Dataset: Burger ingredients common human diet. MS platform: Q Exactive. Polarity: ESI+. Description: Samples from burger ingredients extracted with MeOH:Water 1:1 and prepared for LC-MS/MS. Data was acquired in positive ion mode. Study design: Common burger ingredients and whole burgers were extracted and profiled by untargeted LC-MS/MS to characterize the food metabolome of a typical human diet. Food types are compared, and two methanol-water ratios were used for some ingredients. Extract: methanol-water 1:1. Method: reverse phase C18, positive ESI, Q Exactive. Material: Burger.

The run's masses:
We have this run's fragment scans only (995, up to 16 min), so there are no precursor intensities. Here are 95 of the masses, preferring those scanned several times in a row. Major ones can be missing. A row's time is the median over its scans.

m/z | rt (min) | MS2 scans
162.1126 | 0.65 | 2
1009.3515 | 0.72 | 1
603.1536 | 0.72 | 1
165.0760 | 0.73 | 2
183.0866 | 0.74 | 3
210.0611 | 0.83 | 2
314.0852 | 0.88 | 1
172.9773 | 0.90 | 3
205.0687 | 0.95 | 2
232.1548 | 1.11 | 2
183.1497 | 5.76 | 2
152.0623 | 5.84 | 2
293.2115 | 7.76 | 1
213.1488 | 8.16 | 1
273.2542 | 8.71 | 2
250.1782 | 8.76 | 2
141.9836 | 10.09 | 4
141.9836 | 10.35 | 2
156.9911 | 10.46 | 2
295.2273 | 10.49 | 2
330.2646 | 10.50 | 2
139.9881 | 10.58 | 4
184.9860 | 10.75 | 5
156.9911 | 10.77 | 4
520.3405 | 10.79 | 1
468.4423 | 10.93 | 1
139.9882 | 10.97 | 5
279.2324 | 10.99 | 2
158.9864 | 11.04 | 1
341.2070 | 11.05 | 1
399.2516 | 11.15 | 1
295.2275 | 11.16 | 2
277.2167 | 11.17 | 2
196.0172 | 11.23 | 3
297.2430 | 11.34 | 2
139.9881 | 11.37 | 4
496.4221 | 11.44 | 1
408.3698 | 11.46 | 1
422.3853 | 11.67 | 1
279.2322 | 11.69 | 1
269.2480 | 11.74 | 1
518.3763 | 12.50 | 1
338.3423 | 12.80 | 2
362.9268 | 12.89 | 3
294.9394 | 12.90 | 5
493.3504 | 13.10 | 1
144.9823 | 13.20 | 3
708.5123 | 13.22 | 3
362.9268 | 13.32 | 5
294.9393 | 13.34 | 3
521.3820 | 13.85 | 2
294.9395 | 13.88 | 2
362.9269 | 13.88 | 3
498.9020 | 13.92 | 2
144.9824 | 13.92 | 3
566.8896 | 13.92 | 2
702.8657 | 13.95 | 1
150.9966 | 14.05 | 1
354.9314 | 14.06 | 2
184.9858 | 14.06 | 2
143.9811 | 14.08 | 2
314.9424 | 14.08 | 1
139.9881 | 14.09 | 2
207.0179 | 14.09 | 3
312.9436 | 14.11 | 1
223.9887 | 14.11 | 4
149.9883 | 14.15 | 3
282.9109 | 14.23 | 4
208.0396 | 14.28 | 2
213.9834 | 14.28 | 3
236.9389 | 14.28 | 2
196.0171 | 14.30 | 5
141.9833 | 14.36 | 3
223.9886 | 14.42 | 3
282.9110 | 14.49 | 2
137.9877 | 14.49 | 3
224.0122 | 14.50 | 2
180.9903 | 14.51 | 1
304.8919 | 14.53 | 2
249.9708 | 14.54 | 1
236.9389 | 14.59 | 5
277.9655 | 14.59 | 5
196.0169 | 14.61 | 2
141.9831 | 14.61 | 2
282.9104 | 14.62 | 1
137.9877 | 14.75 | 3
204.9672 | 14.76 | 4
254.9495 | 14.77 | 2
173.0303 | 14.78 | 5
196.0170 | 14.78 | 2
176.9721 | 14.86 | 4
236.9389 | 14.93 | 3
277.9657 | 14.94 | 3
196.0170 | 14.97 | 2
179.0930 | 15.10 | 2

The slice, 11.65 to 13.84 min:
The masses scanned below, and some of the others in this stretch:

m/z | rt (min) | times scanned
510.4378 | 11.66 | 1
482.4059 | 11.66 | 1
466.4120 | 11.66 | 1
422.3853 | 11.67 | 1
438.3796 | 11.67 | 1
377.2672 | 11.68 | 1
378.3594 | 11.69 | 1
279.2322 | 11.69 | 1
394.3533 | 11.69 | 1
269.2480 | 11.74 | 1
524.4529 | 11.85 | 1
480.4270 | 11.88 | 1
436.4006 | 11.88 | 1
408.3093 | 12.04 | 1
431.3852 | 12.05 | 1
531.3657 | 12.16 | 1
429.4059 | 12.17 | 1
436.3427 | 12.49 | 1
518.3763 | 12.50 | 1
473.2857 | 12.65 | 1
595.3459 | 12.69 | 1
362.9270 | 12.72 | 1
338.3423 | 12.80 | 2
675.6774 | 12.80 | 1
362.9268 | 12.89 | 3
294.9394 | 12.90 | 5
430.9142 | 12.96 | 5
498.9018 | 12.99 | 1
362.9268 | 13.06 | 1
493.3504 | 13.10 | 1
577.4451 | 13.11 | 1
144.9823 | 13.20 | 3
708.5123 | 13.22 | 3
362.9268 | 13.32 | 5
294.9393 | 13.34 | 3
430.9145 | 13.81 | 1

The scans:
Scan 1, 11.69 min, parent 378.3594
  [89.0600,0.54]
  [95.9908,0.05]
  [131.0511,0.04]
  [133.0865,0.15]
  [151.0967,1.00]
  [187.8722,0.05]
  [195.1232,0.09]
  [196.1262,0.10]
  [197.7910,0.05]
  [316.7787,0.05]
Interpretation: Best ion formula, uncertain: C21H48NO4+. Confidence 0.62.
Fragment ions: m/z 151.0967 C6H15O4+
Ranked candidates for C21H44O4 [M+NH4]+: 2-[2-(2-pentadecoxyethoxy)ethoxy]ethanol, CCCCCCCCCCCCCCCOCCOCCOCCO, p=0.47; not listed, p=0.53

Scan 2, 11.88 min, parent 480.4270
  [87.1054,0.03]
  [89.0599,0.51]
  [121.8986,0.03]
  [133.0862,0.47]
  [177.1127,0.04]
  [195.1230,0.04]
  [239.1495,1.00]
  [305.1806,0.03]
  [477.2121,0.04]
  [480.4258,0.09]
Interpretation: [M+NH4]+ of C26H54O6; a weak lead is 2-[2-[2-[2-(2-hexadecoxyethoxy)ethoxy]ethoxy]ethoxy]ethanol, CCCCCCCCCCCCCCCCOCCOCCOCCOCCOCCO or something close to it. Confidence 0.55. Likely class: Organooxygen compounds.
Fragment ions: m/z 195.1230 C8H19O5+; m/z 239.1495 C10H23O6+; m/z 480.4258 C26H58NO6+ (precursor)

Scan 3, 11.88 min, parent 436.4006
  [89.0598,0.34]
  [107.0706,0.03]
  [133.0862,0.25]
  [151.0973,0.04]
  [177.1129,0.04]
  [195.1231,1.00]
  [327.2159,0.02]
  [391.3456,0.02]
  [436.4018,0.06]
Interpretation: [M+NH4]+ of C24H50O5; a weak lead is 2-[2-[2-(2-hexadecoxyethoxy)ethoxy]ethoxy]ethanol, CCCCCCCCCCCCCCCCOCCOCCOCCOCCO or something close to it. Confidence 0.52. Likely class: Organooxygen compounds.
Fragment ions: m/z 195.1231 C8H19O5+; m/z 436.4018 C24H54NO5+ (precursor)

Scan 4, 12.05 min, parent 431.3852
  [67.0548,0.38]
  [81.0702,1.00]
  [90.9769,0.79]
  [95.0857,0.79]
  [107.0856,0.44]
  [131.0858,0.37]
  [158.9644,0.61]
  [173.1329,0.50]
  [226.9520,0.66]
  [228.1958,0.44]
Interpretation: Unknown.

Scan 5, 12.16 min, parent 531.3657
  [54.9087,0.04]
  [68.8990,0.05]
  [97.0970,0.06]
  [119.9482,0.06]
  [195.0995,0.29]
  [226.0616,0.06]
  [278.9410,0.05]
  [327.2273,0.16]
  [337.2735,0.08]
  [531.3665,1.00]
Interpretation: Best ion formula, uncertain: C30H52NaO6+.

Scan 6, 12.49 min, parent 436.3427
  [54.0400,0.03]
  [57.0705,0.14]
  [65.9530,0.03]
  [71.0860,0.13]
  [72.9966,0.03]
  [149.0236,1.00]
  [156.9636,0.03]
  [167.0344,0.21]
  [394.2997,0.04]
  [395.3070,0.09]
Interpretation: Likely formula C26H42O4 ([M+NH4]+, ion C26H46NO4+). Confidence 0.91. Likely class: Benzene and substituted derivatives.
Fragment ions: m/z 57.0705 C4H9+; m/z 71.0860 C5H11+; m/z 149.0236 C8H5O3+; m/z 167.0344 C8H7O4+
Ranked candidates for C26H42O4 [M+NH4]+: Dinonyl phthalate, CCCCCCCCCOC(=O)c1ccccc1C(=O)OCCCCCCCCC, p=0.11; Octyl decyl phthalate, CCCCCCCCCCOC(=O)c1ccccc1C(=O)OCCCCCCCC, p=0.05; 1-O-heptyl 2-O-undecyl benzene-1,2-dicarboxylate, CCCCCCCCCCCOC(=O)c1ccccc1C(=O)OCCCCCCC, p=0.04; bis(2-ethylheptyl) benzene-1,2-dicarboxylate, CCCCCC(CC)COC(=O)c1ccccc1C(=O)OCC(CC)CCCCC, p=0.03; not listed, p=0.77

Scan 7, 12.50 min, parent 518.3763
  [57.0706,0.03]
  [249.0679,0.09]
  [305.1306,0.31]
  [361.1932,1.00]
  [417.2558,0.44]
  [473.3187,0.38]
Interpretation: Precursor loses C2H7N to 473.3187. Candidate ion formulas, none certain: C31H53NO3P+, score 0.18.

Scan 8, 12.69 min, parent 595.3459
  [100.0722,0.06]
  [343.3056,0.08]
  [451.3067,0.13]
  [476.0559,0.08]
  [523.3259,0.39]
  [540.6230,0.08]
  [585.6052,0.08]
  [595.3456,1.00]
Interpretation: Best ion formula, uncertain: C30H52NaO10+. Confidence 0.72.
Fragment ions: m/z 451.3067 C26H43O6+ (C4H9NaO4 lost); m/z 595.3456 C30H52NaO10+ (precursor)
Ranked candidates for C30H52O10 [M+Na]+: CC(C)CCCCCCCCCCCCCCC(=O)OC(C)C(=O)OC(C)C(=O)OC(C)C(=O)OC(C)C(=O)O, p=0.22; not listed, p=0.78

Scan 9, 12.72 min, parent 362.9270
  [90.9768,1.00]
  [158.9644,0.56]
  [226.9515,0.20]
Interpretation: Reads as salt cluster ion. Confidence 0.80.

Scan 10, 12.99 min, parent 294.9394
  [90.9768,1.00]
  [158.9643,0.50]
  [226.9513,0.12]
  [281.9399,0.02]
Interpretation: Reads as salt cluster ion. Confidence 0.80.

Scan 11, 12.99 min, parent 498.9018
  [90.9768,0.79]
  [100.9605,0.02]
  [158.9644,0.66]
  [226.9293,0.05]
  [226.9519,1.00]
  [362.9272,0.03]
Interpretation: Reads as salt cluster ion. Confidence 0.96.

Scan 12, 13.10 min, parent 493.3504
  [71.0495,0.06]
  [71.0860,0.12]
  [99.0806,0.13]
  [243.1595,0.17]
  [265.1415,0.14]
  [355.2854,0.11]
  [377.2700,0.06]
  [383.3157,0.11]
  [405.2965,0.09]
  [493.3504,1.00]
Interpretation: Best ion formula, uncertain: C27H50NaO6+.
Fragment ions: m/z 71.0495 C4H7O+; m/z 71.0860 C5H11+; m/z 99.0806 C6H11O+; m/z 243.1595 C13H23O4+; m/z 265.1415 C13H22NaO4+; m/z 355.2854 C21H39O4+ (C6H11NaO2 lost); m/z 383.3157 C23H43O4+ (C4H7NaO2 lost); m/z 493.3504 C27H50NaO6+ (precursor)

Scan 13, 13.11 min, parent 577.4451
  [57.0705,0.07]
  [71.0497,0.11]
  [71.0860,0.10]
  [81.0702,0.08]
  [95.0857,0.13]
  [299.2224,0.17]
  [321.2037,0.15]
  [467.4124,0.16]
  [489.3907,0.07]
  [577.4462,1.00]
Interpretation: Best ion formula, uncertain: C33H62NaO6+.
Fragment ions: m/z 57.0705 C4H9+; m/z 71.0497 C4H7O+; m/z 71.0860 C5H11+; m/z 81.0702 C6H9+; m/z 95.0857 C7H11+; m/z 299.2224 C17H31O4+; m/z 321.2037 C17H30NaO4+; m/z 577.4462 C33H62NaO6+ (precursor)

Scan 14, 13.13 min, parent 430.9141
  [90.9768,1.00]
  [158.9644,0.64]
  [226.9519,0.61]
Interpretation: Reads as salt cluster ion. Confidence 0.84.

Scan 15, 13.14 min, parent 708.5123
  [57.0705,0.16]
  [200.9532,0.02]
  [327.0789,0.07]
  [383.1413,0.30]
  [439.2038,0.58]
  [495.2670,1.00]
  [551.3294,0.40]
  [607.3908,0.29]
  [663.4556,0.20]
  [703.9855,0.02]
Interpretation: Precursor loses C2H7N to 663.4556. Candidate ion formulas, none certain: C44H71NO4P+, score 0.19.

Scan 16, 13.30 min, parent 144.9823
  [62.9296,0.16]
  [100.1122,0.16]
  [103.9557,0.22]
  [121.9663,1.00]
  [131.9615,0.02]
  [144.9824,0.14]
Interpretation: Reads as inorganic or metal-containing ion. Confidence 0.80.

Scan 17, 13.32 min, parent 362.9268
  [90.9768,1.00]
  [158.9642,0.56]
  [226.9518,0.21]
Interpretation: Reads as salt cluster ion. Confidence 0.80.

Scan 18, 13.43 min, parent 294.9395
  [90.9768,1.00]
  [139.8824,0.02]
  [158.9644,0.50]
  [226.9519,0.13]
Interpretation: Reads as salt cluster ion. Confidence 0.80.

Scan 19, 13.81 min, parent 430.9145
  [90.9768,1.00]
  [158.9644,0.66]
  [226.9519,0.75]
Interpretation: Reads as salt cluster ion. Confidence 0.84.

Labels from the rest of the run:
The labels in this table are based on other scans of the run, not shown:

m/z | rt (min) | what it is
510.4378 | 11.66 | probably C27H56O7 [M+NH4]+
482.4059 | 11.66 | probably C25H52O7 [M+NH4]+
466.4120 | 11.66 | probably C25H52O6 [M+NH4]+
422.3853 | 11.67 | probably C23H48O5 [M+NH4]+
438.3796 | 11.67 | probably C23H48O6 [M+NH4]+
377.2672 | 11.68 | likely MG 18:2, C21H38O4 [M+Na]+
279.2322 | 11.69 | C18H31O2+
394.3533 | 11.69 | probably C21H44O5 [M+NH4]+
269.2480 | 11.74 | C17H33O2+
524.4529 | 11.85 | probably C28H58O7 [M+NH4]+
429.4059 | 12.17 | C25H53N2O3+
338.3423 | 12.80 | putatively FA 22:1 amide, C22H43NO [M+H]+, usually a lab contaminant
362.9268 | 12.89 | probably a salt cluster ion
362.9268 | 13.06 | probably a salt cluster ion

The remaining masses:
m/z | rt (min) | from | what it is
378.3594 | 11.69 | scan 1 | tentatively C21H48NO4+
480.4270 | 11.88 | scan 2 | tentatively 2-[2-[2-[2-(2-hexadecoxyethoxy)ethoxy]ethoxy]ethoxy]ethanol or an isomer, C26H54O6 [M+NH4]+, usually a lab contaminant
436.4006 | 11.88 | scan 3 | tentatively 2-[2-[2-(2-hexadecoxyethoxy)ethoxy]ethoxy]ethanol or an isomer, C24H50O5 [M+NH4]+, usually a lab contaminant
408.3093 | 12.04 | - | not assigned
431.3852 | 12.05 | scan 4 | not assigned
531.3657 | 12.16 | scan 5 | tentatively C30H52NaO6+
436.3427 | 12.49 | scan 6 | probably C26H42O4 [M+NH4]+
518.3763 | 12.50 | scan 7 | not assigned
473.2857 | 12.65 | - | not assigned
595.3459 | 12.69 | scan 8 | tentatively C30H52NaO10+
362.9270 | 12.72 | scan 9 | probably a salt cluster ion
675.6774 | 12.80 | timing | probably [2M+H]+ of the molecule that gives 338.3423 (putatively FA 22:1 amide), usually a lab contaminant
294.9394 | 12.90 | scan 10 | probably a salt cluster ion
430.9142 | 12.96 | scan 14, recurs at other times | probably a salt cluster ion (perhaps background, or a peak's tail)
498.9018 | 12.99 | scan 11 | probably a salt cluster ion
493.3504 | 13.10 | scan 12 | tentatively C27H50NaO6+
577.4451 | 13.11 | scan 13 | tentatively C33H62NaO6+
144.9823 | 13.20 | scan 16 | probably an inorganic or metal-containing ion
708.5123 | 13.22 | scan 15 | not assigned
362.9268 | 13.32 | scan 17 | probably a salt cluster ion
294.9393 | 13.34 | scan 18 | probably a salt cluster ion
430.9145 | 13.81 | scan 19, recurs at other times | probably a salt cluster ion (perhaps background, or a peak's tail)

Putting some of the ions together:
- At 12.80 min, 2 masses probably come from one molecule, putatively FA 22:1 amide (C22H43NO), usually a lab contaminant: 338.3423 [M+H]+ and 675.6774 [2M+H]+.